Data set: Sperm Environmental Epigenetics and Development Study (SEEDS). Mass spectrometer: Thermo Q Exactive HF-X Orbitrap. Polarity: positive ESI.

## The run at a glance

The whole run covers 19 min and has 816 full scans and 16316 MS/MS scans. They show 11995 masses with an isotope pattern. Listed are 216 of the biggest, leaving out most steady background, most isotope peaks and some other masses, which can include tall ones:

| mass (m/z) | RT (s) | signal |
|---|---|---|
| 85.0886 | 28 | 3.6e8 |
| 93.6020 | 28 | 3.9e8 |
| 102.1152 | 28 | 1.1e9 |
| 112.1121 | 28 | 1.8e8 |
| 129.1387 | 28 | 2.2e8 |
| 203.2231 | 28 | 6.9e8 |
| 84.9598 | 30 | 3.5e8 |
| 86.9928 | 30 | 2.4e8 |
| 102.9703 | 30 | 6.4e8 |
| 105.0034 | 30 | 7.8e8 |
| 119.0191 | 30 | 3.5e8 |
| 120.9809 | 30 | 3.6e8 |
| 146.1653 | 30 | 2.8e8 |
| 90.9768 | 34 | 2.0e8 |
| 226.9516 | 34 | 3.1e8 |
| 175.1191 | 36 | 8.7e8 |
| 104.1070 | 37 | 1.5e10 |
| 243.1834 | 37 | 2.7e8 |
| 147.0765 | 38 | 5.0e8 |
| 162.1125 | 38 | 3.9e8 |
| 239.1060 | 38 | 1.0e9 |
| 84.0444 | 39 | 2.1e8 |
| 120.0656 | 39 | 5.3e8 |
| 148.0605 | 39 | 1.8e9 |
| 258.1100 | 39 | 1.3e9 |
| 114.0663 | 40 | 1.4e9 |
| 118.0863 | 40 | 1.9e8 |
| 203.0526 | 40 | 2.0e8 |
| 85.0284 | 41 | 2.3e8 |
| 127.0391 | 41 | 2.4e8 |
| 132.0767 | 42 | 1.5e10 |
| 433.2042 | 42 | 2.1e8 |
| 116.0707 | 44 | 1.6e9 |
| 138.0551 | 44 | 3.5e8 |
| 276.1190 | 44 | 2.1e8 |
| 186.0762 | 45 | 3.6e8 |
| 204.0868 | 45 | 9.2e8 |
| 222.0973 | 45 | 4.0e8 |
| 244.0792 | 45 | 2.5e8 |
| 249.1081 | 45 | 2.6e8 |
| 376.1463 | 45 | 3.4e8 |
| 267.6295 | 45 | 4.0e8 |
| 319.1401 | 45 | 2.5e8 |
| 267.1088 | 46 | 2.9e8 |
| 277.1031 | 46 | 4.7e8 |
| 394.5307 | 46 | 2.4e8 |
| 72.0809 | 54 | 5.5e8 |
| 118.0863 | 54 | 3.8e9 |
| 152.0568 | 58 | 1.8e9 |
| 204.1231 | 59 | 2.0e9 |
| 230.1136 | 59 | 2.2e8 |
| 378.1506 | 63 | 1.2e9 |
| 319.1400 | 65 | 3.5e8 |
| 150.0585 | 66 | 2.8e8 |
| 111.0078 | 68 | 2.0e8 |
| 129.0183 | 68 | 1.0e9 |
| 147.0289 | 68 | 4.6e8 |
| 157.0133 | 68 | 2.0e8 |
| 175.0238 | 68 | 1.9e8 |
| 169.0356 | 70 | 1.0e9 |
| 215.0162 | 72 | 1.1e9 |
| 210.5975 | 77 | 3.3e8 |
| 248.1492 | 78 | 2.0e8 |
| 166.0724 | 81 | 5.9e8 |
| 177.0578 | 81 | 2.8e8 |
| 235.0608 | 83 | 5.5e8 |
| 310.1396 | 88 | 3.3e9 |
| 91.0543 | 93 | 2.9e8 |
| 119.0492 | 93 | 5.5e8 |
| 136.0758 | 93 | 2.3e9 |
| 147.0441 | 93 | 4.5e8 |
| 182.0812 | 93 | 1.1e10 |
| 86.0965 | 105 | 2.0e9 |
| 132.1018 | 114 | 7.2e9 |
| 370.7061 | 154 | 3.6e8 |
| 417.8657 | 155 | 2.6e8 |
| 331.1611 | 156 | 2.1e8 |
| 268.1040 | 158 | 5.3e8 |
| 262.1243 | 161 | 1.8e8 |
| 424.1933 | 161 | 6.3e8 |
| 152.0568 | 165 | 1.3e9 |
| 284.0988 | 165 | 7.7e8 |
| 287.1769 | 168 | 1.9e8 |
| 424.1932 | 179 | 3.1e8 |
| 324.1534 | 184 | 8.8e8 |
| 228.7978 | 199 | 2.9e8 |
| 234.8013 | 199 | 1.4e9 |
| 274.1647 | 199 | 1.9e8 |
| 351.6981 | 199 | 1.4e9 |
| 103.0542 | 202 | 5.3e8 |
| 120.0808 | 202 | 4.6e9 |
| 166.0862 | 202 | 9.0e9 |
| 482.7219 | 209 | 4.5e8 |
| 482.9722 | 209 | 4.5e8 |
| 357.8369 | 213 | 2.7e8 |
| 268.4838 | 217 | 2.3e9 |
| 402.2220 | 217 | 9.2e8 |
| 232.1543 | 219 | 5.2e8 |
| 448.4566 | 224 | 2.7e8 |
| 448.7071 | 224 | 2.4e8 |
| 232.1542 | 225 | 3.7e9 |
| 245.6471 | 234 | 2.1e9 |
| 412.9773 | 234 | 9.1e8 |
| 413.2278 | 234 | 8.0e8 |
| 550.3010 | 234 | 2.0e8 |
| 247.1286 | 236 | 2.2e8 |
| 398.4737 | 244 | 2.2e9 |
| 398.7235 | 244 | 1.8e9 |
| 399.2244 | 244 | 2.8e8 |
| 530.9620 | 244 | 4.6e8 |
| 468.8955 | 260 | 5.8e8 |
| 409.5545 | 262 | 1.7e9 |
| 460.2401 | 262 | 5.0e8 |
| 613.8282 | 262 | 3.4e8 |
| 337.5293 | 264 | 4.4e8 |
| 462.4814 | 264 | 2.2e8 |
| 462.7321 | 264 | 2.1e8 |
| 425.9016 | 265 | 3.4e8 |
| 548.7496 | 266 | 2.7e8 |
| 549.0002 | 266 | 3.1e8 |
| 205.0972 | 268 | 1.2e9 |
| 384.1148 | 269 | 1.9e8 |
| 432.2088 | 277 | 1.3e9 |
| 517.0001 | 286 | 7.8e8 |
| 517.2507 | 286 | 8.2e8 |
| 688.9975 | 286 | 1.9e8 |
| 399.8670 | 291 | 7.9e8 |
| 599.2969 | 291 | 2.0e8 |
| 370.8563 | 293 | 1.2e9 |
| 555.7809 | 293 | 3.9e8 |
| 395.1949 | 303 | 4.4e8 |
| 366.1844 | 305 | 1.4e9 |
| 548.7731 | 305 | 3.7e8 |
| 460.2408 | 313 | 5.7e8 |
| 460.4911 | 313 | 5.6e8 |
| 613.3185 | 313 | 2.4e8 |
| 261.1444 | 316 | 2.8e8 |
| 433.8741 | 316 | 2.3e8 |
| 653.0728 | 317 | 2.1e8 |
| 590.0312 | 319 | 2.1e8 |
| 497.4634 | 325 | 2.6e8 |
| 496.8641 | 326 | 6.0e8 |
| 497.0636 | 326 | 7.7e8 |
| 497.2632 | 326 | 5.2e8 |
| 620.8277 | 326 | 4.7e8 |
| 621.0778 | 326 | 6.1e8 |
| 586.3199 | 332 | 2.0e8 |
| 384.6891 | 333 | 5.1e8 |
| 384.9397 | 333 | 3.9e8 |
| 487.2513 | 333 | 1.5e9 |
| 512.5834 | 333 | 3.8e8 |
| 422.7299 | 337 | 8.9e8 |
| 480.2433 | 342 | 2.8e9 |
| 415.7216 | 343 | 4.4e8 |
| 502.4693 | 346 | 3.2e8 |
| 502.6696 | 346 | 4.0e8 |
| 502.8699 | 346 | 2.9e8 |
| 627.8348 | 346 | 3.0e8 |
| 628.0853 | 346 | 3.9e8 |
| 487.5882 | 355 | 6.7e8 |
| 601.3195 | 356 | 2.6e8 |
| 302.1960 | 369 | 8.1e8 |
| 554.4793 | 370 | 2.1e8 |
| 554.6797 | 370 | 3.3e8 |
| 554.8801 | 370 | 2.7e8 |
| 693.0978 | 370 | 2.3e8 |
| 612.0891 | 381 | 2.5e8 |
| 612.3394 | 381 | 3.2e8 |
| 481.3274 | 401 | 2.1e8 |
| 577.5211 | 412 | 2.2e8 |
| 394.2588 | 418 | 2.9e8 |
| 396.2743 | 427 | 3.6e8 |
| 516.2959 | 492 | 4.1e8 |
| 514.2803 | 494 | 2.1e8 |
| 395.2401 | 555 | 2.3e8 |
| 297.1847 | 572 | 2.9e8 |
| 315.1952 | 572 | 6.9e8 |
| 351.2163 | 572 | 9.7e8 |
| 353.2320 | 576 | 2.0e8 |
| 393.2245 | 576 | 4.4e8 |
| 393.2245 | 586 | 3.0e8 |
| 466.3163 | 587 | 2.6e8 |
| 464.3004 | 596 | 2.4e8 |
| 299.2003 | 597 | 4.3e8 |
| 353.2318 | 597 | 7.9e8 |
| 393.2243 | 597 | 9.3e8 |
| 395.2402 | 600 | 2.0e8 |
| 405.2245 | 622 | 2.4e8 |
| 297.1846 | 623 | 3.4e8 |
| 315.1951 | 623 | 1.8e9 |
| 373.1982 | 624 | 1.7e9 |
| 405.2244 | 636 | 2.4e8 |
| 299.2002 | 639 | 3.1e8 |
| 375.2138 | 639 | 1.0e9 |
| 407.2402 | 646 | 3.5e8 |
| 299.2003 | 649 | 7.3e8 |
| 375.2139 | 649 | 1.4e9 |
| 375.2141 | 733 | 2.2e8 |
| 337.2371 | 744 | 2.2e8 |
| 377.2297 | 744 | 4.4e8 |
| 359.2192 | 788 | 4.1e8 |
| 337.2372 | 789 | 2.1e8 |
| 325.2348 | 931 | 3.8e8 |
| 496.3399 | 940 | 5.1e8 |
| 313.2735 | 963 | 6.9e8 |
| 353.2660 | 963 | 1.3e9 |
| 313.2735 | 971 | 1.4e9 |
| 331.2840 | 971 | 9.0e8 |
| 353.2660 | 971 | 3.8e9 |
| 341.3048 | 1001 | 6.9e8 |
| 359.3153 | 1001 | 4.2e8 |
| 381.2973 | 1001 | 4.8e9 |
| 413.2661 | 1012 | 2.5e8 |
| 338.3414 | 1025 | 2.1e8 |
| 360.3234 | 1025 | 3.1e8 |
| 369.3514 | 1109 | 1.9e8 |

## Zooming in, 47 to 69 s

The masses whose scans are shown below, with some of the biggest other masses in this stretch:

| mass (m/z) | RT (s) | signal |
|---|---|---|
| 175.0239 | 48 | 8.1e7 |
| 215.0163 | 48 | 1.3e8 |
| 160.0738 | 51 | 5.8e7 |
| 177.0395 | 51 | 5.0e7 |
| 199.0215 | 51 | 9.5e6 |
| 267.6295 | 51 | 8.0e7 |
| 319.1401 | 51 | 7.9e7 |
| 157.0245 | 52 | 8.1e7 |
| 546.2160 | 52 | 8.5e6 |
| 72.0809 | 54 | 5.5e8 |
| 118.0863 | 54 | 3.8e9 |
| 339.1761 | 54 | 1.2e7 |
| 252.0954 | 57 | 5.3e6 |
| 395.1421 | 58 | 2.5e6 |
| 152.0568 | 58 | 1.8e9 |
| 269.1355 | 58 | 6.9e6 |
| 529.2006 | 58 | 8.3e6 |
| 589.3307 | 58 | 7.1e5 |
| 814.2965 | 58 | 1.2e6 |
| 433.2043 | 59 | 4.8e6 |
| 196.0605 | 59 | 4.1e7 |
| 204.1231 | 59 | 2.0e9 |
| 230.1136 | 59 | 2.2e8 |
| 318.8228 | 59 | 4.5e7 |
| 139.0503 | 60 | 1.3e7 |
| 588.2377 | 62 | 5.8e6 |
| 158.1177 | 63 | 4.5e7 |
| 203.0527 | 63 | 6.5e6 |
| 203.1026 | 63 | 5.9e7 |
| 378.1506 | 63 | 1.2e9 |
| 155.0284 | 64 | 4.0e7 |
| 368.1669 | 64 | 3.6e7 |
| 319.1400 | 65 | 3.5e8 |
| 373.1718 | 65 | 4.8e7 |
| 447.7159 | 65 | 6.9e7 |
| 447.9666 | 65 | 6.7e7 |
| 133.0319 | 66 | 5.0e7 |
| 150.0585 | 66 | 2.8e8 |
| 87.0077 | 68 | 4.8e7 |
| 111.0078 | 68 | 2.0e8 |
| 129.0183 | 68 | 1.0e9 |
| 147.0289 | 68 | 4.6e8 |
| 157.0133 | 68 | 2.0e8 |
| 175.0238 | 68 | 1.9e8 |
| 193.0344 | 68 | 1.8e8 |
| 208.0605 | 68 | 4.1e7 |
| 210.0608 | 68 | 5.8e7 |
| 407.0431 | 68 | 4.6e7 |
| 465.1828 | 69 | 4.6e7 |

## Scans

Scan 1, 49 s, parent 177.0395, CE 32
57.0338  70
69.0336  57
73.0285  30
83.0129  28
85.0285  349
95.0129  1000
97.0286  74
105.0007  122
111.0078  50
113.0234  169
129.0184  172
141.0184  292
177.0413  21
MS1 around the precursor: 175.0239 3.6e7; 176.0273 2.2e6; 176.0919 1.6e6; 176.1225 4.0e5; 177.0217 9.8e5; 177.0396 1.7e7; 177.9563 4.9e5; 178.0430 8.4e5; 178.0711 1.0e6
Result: Putatively Ascorbic acid (C6H8O6, [M+H]+): O=C1OC(C(O)CO)C(O)=C1O Alternative with the same formula: OCC(O)c1oc(O)c(O)c1O. Class: Dihydrofurans.
Peak formulas, by exact mass:
57.0338: C3H5O+
69.0336: C4H5O+
73.0285: C3H5O2+
83.0129: C4H3O2+ loss of C2H6O4
85.0285: C4H5O2+ loss of C2H4O4
95.0129: C5H3O2+
97.0286: C5H5O2+ loss of CH4O4
111.0078: C5H3O3+
113.0234: C5H5O3+ loss of CH2O2 + H2O
129.0184: C5H5O4+ loss of CH4O2
141.0184: C6H5O4+ loss of 2 H2O
177.0413: C6H9O6+ precursor

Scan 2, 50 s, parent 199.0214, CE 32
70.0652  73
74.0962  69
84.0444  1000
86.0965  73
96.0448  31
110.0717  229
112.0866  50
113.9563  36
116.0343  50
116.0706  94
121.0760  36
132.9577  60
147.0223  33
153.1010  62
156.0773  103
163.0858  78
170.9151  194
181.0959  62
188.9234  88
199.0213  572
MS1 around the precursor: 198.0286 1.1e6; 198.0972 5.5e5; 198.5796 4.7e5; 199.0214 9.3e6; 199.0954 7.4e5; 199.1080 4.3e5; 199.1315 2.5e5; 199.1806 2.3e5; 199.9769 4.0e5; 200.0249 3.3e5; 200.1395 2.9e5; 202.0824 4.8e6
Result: Appears at about the same time as scan 1, and the two masses fit one molecule, C6H8O6, as [M+H]+ there and [M+Na]+ here. The ion is then C6H8NaO6+.

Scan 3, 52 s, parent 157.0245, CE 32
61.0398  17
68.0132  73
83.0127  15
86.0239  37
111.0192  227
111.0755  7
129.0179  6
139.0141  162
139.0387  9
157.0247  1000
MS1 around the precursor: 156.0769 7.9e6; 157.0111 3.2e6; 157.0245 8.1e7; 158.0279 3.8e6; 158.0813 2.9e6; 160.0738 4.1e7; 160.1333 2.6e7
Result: Tentatively Orotic acid, O=C(O)c1cc(O)nc(O)n1 (C5H4N2O4, [M+H]+). (p = 0.59). Likely class: Diazines.
Structure candidates for C5H4N2O4 [M+H]+, most likely first:
Orotic acid, O=C(O)c1cc(O)nc(O)n1, p=0.59
4-hydroxy-6-oxo-3H-pyridazine-3-carboxylic acid, O=C1C=C(O)C(C(=O)O)N=N1, p=0.07
4H-pyrazole-3,5-dicarboxylic acid, O=C(O)C1=NN=C(C(=O)O)C1, p=0.05
3,6-dioxo-1,2-dihydropyridazine-4-carboxylic acid, O=C(O)c1cc(=O)[nH][nH]c1=O, p=0.05
not listed, p=0.24
Peak formulas, by exact mass:
68.0132: C3H2NO+ loss of C2H3NO3
83.0127: C4H3O2+ loss of CH2N2O2
86.0239: C3H4NO2+ loss of C2HNO2
111.0192: C4H3N2O2+ loss of CH2O2
139.0141: C5H3N2O3+ loss of H2O
157.0247: C5H5N2O4+ precursor

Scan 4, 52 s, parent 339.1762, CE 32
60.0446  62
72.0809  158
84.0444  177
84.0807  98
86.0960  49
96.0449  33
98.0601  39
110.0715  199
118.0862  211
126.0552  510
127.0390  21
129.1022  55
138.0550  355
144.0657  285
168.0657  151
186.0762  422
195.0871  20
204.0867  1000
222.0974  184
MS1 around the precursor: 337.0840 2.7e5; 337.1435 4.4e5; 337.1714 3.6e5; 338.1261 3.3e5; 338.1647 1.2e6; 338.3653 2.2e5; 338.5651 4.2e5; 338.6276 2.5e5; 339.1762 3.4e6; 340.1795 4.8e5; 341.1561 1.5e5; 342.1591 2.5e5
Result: Candidate ion formulas, none certain: C13H27N2O8+ 0.82. Top candidate: [M+H]+ of C13H26N2O8. Assuming C13H27N2O8+: fragment formulas: 222.0974 C8H16NO6+, 204.0867 C8H14NO5+, 186.0762 C8H12NO4+, 168.0657 C8H10NO3+, 144.0657 C6H10NO3+, 138.0550 C7H8NO2+, 129.1022 C6H13N2O+, 126.0552 C6H8NO2+, 118.0862 C5H12NO2+, 86.0960 C5H12N+, 84.0807 C5H10N+, 84.0444 C4H6NO+, 72.0809 C4H10N+, 60.0446 C2H6NO+. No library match.

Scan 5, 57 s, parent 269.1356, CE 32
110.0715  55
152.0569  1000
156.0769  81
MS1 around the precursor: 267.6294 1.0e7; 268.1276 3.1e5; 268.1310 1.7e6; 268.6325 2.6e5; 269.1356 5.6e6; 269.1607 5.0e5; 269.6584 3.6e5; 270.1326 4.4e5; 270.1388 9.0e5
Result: Small ions: 156.0769 C6H10N3O2+, 110.0715 C5H8N3+. No formula scored well. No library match.

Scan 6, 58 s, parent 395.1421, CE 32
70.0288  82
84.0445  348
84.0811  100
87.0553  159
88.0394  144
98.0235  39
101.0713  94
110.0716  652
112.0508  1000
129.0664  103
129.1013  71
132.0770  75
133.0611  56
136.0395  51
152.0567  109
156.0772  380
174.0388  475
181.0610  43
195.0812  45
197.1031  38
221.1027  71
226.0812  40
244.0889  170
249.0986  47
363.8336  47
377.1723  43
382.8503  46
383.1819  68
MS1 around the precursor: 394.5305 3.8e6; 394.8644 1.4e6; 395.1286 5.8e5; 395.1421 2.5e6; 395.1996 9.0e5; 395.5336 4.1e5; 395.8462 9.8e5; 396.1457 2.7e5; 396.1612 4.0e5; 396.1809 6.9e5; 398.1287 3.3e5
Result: Small ions: 156.0772 C6H10N3O2+, 129.0664 C5H9N2O2+, 112.0508 C4H6N3O+, 110.0716 C5H8N3+, 101.0713 C4H9N2O+, 88.0394 C3H6NO2+, 87.0553 C3H7N2O+, 84.0811 C5H10N+, 84.0445 C4H6NO+, 70.0288 C3H4NO+. Commonly read as 110.0716 (histidine immonium), 84.0445 (glutamate or glutamine fragment), though other structures fit. No formula scored well. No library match. The spectrum may be mixed.

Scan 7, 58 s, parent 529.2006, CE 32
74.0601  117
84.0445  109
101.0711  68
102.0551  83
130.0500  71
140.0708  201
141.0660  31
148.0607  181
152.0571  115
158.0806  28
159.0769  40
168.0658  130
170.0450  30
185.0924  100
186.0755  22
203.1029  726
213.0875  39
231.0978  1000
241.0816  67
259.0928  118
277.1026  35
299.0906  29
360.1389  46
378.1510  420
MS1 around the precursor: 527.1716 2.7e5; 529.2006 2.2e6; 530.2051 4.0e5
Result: Small ions: 168.0658 C8H10NO3+, 148.0607 C5H10NO4+, 140.0708 C7H10NO2+, 130.0500 C5H8NO3+, 102.0551 C4H8NO2+, 101.0711 C4H9N2O+, 84.0445 C4H6NO+, 74.0601 C3H8NO+. Candidate ion formulas, none certain: C19H29N8O10+ 0.34; C27H33N2O7S+ 0.10. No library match.

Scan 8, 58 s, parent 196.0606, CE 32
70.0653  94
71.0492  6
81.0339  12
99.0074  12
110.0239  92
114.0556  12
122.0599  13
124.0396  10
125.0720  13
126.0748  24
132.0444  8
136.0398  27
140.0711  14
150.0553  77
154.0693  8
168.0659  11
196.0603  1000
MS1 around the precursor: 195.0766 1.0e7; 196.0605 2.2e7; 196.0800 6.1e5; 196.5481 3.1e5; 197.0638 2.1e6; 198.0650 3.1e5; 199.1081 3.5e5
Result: Ion formula C9H10NO4+; adduct and structure open. Possibly formed in the source. (p = 1.00).
Peak formulas, by exact mass:
71.0492: C4H7O+
81.0339: C5H5O+
99.0074: C4H3O3+ loss of C5H7NO
110.0239: C5H4NO2+ loss of C4H6O2
114.0556: C5H8NO2+ loss of C4H2O2
122.0599: C7H8NO+ loss of C2H2O3
124.0396: C6H6NO2+ loss of C3H4O2
132.0444: C8H6NO+ loss of CH2O2 + H2O
136.0398: C7H6NO2+ loss of C2H4O2
140.0711: C7H10NO2+ loss of C2O2
150.0553: C8H8NO2+ loss of CH2O2
168.0659: C8H10NO3+ loss of CO
196.0603: C9H10NO4+ precursor

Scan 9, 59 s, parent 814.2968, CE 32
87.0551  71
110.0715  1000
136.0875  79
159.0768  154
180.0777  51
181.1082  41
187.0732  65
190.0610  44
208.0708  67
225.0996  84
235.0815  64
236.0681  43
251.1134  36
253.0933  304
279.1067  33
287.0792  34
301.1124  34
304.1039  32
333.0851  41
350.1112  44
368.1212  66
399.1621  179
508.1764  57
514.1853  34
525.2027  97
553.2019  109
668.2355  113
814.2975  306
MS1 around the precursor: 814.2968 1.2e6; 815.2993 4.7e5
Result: Small ions: 159.0768 C6H11N2O3+, 110.0715 C5H8N3+, 87.0551 C3H7N2O+. Commonly read as 110.0715 (histidine immonium), though other structures fit. No formula scored well. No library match.

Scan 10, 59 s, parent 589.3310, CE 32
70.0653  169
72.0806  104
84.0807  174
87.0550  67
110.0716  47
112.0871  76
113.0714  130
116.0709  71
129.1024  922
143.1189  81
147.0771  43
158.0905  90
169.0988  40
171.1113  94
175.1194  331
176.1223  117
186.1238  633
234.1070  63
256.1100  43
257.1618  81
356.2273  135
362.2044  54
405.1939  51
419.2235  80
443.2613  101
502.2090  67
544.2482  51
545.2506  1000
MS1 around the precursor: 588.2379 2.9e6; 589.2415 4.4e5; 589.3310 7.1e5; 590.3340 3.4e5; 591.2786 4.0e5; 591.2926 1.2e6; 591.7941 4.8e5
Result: Small ions: 129.1024 C6H13N2O+, 116.0709 C5H10NO2+, 113.0714 C5H9N2O+, 112.0871 C5H10N3+, 87.0550 C3H7N2O+, 84.0807 C5H10N+, 72.0806 C4H10N+, 70.0653 C4H8N+. Commonly read as 84.0807 (lysine or pipecolate immonium), 70.0653 (proline immonium), though other structures fit. No formula scored well. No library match.

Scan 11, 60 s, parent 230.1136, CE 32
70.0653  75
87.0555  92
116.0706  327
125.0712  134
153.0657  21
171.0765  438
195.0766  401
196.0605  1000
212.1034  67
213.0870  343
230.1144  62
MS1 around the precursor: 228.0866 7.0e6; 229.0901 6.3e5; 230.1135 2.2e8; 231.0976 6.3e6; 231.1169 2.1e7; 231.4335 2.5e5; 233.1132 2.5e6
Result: Ion formula C9H16N3O4+; adduct and structure open. (p = 1.00). Likely class: Carboxylic acids and derivatives.
Peak formulas, by exact mass:
70.0653: C4H8N+
87.0555: C3H7N2O+
116.0706: C5H10NO2+
125.0712: C6H9N2O+
171.0765: C7H11N2O3+ loss of C2H5NO
195.0766: C9H11N2O3+ loss of H2O + NH3
212.1034: C9H14N3O3+ loss of H2O
213.0870: C9H13N2O4+ loss of NH3
230.1144: C9H16N3O4+ precursor

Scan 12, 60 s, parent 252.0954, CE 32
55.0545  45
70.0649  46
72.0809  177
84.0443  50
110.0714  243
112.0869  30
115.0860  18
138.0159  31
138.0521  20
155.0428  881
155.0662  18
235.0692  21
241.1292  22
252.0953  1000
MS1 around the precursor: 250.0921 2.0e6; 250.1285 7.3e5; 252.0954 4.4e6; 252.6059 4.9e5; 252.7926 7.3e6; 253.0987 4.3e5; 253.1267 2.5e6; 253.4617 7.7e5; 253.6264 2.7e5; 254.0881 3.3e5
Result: [M+Na]+ of C9H15N3O4; a weak lead is prolylasparagine, NC(=O)CC(NC(=O)C1CCCN1)C(=O)O or something close to it. (p = 0.70) The spectrum may be mixed.
Peak formulas, by exact mass:
55.0545: C4H7+
70.0649: C4H8N+
72.0809: C4H10N+
84.0443: C4H6NO+
110.0714: C5H8N3+
155.0428: C4H8N2NaO3+ loss of C5H7NO
252.0953: C9H15N3NaO4+ precursor

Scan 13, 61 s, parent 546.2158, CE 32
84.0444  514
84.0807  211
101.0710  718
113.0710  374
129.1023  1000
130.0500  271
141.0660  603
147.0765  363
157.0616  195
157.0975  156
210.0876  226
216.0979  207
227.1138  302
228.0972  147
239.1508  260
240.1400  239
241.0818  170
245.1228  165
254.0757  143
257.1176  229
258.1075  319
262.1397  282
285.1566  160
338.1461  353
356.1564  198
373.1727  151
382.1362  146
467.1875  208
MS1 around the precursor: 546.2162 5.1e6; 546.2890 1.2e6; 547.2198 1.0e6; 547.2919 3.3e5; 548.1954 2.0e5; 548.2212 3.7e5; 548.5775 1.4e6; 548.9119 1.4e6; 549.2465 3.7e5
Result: Best ion formula, uncertain: C20H32N7O11+. This ion alone may not settle the call. (p = 0.88).
Peak formulas, by exact mass:
84.0444: C4H6NO+
84.0807: C5H10N+
101.0710: C4H9N2O+
113.0710: C5H9N2O+
129.1023: C6H13N2O+
130.0500: C5H8NO3+
141.0660: C6H9N2O2+
147.0765: C5H11N2O3+
157.0616: C6H9N2O3+
157.0975: C7H13N2O2+
210.0876: C9H12N3O3+
216.0979: C8H14N3O4+
227.1138: C9H15N4O3+
228.0972: C9H14N3O4+
239.1508: C11H19N4O2+
241.0818: C10H13N2O5+
245.1228: C7H15N7O3+•
254.0757: C8H10N6O4+•
258.1075: C8H14N6O4+•
262.1397: C10H20N3O5+
285.1566: C12H21N4O4+
373.1727: C15H25N4O7+
382.1362: C15H20N5O7+
467.1875: C19H27N6O8+ loss of CH5NO3

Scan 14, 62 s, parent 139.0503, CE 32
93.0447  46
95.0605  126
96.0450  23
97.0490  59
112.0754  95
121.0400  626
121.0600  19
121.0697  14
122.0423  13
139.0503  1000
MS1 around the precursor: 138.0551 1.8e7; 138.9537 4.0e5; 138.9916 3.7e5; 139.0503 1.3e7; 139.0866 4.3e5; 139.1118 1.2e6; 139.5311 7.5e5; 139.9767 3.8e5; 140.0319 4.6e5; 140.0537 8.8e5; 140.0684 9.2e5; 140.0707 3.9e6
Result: [M+H]+ of C6H6N2O2, probably Urocanic acid, O=C(O)C=Cc1cnc[nH]1. (p = 0.78). Likely class: Azoles.
Structure candidates for C6H6N2O2 [M+H]+, most likely first:
Urocanic acid, O=C(O)C=Cc1cnc[nH]1, p=0.78
not listed, p=0.22
Peak formulas, by exact mass:
93.0447: C5H5N2+ loss of CH2O2
95.0605: C5H7N2+ loss of CO2
121.0400: C6H5N2O+ loss of H2O
139.0503: C6H7N2O2+ precursor

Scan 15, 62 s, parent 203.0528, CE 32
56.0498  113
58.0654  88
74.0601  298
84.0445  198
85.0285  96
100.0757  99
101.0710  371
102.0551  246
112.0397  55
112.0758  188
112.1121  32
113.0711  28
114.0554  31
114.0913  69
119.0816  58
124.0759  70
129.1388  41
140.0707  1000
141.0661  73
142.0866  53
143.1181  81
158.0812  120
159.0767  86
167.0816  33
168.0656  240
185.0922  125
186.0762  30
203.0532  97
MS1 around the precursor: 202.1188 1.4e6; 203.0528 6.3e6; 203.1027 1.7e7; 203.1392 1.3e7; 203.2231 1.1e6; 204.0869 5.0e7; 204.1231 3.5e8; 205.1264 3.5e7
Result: Best ion formula, uncertain: C6H12NaO6+. A better scan would help confirm this. Much of the strong signal is not assigned to this ion. The spectrum may be mixed.

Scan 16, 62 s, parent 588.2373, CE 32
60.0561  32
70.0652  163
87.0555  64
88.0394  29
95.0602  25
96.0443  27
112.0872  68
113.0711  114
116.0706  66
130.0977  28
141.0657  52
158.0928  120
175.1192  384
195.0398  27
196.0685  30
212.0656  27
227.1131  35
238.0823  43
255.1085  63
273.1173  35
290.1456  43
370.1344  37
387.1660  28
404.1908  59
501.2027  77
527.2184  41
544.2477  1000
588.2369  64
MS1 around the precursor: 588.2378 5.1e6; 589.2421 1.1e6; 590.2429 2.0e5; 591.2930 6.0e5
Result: Neutral losses: CO2 to 544.2477. Small ions: 158.0928 C6H12N3O2+, 141.0657 C6H9N2O2+, 116.0706 C5H10NO2+, 113.0711 C5H9N2O+, 112.0872 C5H10N3+, 87.0555 C3H7N2O+, 70.0652 C4H8N+. Commonly read as 70.0652 (proline immonium), though other structures fit. No formula scored well. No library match.

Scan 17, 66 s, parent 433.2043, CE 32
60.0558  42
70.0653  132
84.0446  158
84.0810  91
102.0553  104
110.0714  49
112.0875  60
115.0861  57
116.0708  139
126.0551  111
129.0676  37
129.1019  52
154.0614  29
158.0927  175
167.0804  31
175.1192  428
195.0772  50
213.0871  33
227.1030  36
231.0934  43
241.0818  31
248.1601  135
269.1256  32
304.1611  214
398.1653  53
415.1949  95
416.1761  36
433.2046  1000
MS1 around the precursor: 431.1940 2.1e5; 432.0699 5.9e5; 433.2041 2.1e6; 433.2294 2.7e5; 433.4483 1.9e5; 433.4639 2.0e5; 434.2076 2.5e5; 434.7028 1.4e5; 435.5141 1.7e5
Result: Likely formula C16H28N6O8 ([M+H]+, ion C16H29N6O8+). (p = 0.99). Likely class: Polypeptides.
Structure candidates for C16H28N6O8 [M+H]+, most likely first:
glutamylglutamylarginine, NC(N)=NCCCC(NC(=O)C(CCC(=O)O)NC(=O)C(N)CCC(=O)O)C(=O)O, p=0.43
not listed, p=0.57
Peak formulas, by exact mass:
70.0653: C4H8N+
84.0446: C4H6NO+
84.0810: C5H10N+
102.0553: C4H8NO2+
110.0714: C5H8N3+
112.0875: C5H10N3+
115.0861: C5H11N2O+
116.0708: C5H10NO2+
126.0551: C6H8NO2+
129.1019: C6H13N2O+
154.0614: C6H8N3O2+
158.0927: C6H12N3O2+
175.1192: C6H15N4O2+
195.0772: C9H11N2O3+
213.0871: C9H13N2O4+
227.1030: C10H15N2O4+
231.0934: C4H15N4O7+
241.0818: C10H13N2O5+
248.1601: C10H22N3O4+
304.1611: C11H22N5O5+
415.1949: C16H27N6O7+ loss of H2O
433.2046: C16H29N6O8+ precursor

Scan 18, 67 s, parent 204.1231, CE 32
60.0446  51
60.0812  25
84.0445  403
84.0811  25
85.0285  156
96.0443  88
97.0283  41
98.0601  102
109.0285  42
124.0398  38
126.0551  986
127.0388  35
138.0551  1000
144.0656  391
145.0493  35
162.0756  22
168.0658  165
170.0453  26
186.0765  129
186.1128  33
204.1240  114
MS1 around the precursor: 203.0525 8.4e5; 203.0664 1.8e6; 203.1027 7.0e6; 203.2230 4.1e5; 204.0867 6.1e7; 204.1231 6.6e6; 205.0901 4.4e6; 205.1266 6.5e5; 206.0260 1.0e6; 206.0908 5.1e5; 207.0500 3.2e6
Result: Ion formula C9H18NO4+; adduct and structure open. (p = 0.98).
Structure candidates for C9H19NO5 [M+H-H2O]+, most likely first:
3,4,5,6-tetrahydroxy-2-(propan-2-ylamino)hexanal, CC(C)NC(C=O)C(O)C(O)C(O)CO, p=0.06
6-(hydroxymethyl)-3-(propan-2-ylamino)oxane-2,4,5-triol, CC(C)NC1C(O)OC(CO)C(O)C1O, p=0.06
not listed, p=0.88
Peak formulas, by exact mass:
60.0446: C2H6NO+
84.0445: C4H6NO+
85.0285: C4H5O2+
96.0443: C5H6NO+
97.0283: C5H5O2+
98.0601: C5H8NO+
109.0285: C6H5O2+
126.0551: C6H8NO2+
138.0551: C7H8NO2+
144.0656: C6H10NO3+ loss of C3H8O
204.1240: C9H18NO4+ precursor

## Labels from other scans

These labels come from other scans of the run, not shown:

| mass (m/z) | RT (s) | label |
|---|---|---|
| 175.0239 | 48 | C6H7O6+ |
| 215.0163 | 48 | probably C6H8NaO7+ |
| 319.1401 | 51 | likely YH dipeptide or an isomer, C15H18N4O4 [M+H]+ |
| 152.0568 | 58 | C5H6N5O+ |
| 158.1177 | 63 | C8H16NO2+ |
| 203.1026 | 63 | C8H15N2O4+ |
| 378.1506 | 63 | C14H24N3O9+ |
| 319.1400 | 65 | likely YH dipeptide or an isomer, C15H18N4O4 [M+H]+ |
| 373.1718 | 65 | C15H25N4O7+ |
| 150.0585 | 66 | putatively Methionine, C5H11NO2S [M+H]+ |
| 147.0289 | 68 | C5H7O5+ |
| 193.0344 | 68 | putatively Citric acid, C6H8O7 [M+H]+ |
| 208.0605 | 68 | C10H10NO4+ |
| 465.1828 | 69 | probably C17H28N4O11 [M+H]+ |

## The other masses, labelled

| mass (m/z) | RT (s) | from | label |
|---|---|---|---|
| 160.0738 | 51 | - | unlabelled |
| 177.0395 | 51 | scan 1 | putatively Ascorbic acid or an isomer, C6H8O6 [M+H]+ |
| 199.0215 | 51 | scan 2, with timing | probably [M+Na]+ of the molecule that gives 177.0395 (putatively Ascorbic acid or an isomer) |
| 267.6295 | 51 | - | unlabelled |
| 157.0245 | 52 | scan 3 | tentatively Orotic acid, C5H4N2O4 [M+H]+ |
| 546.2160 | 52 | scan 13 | tentatively C20H32N7O11+ |
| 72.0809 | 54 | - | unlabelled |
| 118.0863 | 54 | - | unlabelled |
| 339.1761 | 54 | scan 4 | unlabelled |
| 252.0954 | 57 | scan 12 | tentatively prolylasparagine or an isomer, C9H15N3O4 [M+Na]+ (the spectrum may be mixed) |
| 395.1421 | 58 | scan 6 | unlabelled |
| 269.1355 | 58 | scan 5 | unlabelled |
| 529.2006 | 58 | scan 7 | unlabelled |
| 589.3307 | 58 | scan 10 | unlabelled |
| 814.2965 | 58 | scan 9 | unlabelled |
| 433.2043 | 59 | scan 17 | probably C16H28N6O8 [M+H]+ |
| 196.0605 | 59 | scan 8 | C9H10NO4+ |
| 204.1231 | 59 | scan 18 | C9H18NO4+ |
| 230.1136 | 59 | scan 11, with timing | probably [M+H]+ of the molecule that gives 252.0954 (tentatively prolylasparagine or an isomer) |
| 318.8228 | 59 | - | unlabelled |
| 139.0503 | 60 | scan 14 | likely Urocanic acid, C6H6N2O2 [M+H]+ |
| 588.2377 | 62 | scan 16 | unlabelled |
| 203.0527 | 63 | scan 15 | tentatively C6H12NaO6+ (the spectrum may be mixed) |
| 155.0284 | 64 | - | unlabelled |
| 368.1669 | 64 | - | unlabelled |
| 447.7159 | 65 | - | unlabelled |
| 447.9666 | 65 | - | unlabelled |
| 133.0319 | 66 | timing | probably [M+H-NH3]+ of the molecule that gives 150.0585 (putatively Methionine) |
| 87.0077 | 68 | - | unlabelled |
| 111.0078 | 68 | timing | probably [M+H-2H2O]+ of the molecule that gives 147.0289 (C5H6O5) |
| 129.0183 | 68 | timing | probably [M+H-H2O]+ of the molecule that gives 147.0289 (C5H6O5) |
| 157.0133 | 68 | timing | probably [M+H-2H2O]+ of the molecule that gives 193.0344 (putatively Citric acid) |
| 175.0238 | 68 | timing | probably [M+H-H2O]+ of the molecule that gives 193.0344 (putatively Citric acid) |
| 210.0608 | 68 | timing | probably [M+NH4]+ of the molecule that gives 193.0344 (putatively Citric acid) |
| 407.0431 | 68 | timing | probably [2M+Na]+ of the molecule that gives 193.0344 (putatively Citric acid) |

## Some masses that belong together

- At 51 s, 2 masses probably come from one molecule, putatively Ascorbic acid or an isomer (C6H8O6): 177.0395 [M+H]+ and 199.0215 [M+Na]+.
- At 57 s, 2 masses probably come from one molecule, tentatively prolylasparagine or an isomer (C9H15N3O4): 252.0954 [M+Na]+ and 230.1136 [M+H]+.
- At 66 s, 2 masses probably come from one molecule, putatively Methionine (C5H11NO2S): 150.0585 [M+H]+ and 133.0319 [M+H-NH3]+.
- At 68 s, 5 masses probably come from one molecule, putatively Citric acid (C6H8O7): 193.0344 [M+H]+, 210.0608 [M+NH4]+, 175.0238 [M+H-H2O]+, 157.0133 [M+H-2H2O]+ and 407.0431 [2M+Na]+.
- At 68 s, 3 masses probably come from one molecule, C5H6O5: 147.0289 [M+H]+, 129.0183 [M+H-H2O]+ and 111.0078 [M+H-2H2O]+.